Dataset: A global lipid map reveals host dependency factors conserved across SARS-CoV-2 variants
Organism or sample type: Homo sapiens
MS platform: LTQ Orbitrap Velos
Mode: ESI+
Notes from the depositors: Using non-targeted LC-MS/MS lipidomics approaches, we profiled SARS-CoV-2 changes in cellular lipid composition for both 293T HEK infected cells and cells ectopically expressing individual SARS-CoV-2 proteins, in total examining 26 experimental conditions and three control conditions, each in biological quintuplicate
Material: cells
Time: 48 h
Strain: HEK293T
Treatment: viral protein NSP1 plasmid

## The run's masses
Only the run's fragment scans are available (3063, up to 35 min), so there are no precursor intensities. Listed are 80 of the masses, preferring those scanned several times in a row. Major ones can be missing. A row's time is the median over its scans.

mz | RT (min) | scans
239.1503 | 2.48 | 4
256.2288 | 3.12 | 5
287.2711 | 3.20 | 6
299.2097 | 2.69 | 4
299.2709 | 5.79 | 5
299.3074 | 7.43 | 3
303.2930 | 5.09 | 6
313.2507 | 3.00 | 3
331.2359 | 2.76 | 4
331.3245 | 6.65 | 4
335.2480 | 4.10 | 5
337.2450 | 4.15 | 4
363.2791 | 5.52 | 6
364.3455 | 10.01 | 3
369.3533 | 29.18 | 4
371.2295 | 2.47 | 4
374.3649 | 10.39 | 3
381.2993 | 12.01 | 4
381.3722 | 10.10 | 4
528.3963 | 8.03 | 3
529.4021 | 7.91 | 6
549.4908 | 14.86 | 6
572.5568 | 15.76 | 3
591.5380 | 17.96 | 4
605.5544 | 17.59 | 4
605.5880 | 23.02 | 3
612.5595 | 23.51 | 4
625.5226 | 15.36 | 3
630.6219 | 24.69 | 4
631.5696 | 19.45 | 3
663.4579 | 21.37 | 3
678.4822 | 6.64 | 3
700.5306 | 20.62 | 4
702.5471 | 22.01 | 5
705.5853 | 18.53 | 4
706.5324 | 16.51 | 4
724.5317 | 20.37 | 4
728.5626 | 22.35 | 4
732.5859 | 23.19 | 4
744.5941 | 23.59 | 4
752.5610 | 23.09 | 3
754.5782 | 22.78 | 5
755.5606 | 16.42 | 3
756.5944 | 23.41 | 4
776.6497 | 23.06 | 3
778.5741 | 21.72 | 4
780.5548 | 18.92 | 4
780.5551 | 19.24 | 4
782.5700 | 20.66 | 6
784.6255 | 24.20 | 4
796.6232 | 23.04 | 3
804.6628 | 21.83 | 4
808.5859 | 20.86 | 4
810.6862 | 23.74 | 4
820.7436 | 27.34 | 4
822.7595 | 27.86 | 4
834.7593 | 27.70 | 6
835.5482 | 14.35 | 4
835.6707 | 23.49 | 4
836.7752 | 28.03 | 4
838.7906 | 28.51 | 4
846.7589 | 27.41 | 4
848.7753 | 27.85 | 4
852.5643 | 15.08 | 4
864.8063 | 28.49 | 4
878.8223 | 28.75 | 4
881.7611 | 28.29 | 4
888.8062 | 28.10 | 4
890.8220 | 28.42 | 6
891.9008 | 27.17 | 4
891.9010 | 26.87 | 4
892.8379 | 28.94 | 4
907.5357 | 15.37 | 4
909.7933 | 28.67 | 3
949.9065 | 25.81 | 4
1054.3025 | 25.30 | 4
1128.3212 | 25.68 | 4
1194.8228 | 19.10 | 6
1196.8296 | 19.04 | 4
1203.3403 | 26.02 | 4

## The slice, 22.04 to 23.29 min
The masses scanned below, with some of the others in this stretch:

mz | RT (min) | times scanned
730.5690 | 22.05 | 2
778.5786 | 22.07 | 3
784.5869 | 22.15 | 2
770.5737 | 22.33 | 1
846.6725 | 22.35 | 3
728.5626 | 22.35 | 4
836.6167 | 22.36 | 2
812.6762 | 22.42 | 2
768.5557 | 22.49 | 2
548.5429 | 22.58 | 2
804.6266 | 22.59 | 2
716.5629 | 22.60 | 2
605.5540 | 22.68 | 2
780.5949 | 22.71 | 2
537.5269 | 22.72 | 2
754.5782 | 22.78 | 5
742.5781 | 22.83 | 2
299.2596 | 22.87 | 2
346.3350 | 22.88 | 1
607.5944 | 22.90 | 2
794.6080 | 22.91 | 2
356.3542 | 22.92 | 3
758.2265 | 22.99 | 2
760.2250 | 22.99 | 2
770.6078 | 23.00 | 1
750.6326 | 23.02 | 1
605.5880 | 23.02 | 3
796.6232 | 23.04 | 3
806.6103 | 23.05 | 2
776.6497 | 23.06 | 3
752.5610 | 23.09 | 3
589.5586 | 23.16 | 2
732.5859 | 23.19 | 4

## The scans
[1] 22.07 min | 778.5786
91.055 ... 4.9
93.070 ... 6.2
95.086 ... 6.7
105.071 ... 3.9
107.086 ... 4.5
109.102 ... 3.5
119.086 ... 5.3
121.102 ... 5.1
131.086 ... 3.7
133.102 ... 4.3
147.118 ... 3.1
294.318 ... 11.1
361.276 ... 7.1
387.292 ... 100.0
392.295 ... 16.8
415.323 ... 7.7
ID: Ion formula C45H81NO7P+; adduct and structure open. Class: Glycerophospholipids.

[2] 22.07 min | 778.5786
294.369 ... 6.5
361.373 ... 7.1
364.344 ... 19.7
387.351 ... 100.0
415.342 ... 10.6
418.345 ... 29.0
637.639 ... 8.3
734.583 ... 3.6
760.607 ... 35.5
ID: Ion formula probably C45H81NO7P+.

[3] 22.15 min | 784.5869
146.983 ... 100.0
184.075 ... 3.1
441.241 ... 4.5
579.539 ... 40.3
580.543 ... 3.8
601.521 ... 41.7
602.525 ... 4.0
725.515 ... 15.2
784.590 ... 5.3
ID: Ion formula probably C42H84NNaO8P+.

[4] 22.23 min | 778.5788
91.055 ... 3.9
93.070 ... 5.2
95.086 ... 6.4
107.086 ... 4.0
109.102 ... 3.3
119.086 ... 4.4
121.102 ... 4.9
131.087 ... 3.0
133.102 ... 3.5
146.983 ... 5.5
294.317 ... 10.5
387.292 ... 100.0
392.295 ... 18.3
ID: Ion formula C45H81NO7P+; adduct and structure open. Class: Glycerophospholipids.

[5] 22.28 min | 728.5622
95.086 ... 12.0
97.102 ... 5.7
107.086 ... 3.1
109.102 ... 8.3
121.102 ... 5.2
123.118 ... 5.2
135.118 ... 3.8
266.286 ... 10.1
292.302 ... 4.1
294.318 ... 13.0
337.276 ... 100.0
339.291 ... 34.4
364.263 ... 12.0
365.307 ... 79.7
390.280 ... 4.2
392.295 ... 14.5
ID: C41H79NO7P+; most likely C41H78NO7P as [M+H]+. No structure assigned. Class: Glycerophospholipids.

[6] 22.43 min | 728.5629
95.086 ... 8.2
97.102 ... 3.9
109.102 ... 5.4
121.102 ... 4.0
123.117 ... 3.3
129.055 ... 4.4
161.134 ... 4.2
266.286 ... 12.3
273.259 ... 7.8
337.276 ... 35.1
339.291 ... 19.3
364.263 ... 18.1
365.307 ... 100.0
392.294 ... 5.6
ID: C41H79NO7P+; most likely C41H78NO7P as [M+H]+. No structure assigned. Class: Glycerophospholipids.

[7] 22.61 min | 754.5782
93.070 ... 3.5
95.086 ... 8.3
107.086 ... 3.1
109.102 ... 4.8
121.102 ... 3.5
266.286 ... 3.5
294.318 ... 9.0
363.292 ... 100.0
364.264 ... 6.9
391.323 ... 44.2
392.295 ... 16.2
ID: Ion formula C43H81NO7P+; adduct and structure open. Class: Glycerophospholipids.

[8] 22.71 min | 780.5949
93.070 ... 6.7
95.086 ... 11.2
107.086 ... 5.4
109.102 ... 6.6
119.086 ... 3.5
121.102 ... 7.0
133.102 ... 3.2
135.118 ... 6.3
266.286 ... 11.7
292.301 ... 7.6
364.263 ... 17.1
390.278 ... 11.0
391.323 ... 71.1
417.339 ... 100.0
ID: Ion formula C45H83NO7P+; adduct and structure open. Class: Glycerophospholipids.

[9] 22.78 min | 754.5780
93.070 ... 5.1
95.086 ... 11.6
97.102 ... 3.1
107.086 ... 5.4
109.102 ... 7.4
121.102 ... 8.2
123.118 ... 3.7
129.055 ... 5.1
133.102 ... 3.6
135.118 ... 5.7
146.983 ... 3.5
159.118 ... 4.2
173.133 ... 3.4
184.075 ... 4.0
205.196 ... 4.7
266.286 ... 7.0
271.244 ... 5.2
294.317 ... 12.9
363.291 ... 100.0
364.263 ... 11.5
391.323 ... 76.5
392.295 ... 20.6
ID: Ion formula C43H81NO7P+; adduct and structure open. Class: Glycerophospholipids.

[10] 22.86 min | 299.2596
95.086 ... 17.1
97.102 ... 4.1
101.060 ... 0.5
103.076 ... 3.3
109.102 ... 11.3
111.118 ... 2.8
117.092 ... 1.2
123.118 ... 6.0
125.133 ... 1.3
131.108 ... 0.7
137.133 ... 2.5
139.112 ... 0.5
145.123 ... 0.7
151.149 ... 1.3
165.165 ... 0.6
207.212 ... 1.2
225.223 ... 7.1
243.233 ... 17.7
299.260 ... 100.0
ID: Ion formula C18H35O3+; adduct and structure open. Class: Glycerolipids.

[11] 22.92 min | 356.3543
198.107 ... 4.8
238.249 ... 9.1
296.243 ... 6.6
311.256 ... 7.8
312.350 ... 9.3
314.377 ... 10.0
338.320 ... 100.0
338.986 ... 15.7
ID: Ion formula C22H46NO2+; adduct and structure open.

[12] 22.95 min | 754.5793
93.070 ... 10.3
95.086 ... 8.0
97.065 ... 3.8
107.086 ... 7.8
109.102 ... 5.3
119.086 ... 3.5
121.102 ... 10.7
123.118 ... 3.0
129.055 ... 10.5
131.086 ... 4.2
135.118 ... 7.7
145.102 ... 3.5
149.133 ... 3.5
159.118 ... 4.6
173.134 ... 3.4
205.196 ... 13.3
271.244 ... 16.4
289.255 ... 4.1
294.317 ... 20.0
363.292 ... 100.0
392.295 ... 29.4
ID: Ion formula C43H81NO7P+; adduct and structure open. Class: Glycerophospholipids.

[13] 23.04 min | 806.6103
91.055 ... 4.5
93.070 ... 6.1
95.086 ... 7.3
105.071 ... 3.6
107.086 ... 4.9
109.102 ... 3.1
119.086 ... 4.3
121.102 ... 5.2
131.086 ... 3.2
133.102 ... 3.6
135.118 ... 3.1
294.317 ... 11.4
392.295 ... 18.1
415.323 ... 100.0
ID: Ion formula C47H85NO7P+; adduct and structure open. Class: Glycerophospholipids.

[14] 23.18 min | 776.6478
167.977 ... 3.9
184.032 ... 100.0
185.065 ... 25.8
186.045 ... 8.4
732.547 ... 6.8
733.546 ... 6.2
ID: Tentatively the lipid PC O-36:1 (C44H88NO7P, [M+H]+). What was isolated is the M+2 isotope of that ion.

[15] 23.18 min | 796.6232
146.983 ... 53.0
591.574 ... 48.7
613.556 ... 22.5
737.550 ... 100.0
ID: Ion formula probably C44H88NNaO7P+.

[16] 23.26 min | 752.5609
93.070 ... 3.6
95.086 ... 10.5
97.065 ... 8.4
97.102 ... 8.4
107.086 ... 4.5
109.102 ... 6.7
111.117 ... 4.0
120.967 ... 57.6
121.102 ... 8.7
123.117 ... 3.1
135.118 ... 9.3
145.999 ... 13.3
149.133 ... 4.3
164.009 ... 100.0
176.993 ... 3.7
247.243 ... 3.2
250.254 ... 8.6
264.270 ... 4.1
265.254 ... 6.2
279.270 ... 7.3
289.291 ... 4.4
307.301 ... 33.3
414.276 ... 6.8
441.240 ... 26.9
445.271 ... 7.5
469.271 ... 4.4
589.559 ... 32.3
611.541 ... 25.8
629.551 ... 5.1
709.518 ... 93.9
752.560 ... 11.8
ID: Ion formula probably C41H80NNaO7P+. This scan alone may not settle the call.

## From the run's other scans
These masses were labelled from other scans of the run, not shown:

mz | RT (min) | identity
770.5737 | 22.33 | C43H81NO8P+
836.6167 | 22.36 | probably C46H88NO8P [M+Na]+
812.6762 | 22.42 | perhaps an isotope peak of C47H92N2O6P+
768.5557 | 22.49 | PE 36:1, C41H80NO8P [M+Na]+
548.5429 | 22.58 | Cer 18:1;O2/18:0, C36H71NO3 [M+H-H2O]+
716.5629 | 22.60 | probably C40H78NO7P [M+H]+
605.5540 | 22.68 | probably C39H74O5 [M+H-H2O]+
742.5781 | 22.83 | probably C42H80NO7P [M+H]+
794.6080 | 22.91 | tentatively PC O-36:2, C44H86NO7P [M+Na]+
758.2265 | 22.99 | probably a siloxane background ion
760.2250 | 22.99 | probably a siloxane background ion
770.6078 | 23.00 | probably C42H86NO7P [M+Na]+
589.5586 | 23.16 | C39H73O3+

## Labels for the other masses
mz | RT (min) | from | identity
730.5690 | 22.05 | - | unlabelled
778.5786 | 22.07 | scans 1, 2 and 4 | C45H81NO7P+
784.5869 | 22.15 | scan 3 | tentatively C42H84NNaO8P+
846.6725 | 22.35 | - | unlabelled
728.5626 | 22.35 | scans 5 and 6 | probably C41H78NO7P [M+H]+
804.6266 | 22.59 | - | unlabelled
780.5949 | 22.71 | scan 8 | C45H83NO7P+
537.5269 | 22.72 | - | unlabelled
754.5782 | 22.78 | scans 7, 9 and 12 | C43H81NO7P+
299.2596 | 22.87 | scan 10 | C18H35O3+
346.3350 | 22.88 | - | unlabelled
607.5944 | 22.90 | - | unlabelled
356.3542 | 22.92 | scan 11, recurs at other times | C22H46NO2+ (perhaps background, or a peak's tail)
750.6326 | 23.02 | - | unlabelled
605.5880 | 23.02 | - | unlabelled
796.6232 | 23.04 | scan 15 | tentatively C44H88NNaO7P+
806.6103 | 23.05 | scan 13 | C47H85NO7P+
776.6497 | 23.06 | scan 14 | perhaps an isotope peak of C44H89NO7P+
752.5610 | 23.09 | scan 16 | tentatively C41H80NNaO7P+
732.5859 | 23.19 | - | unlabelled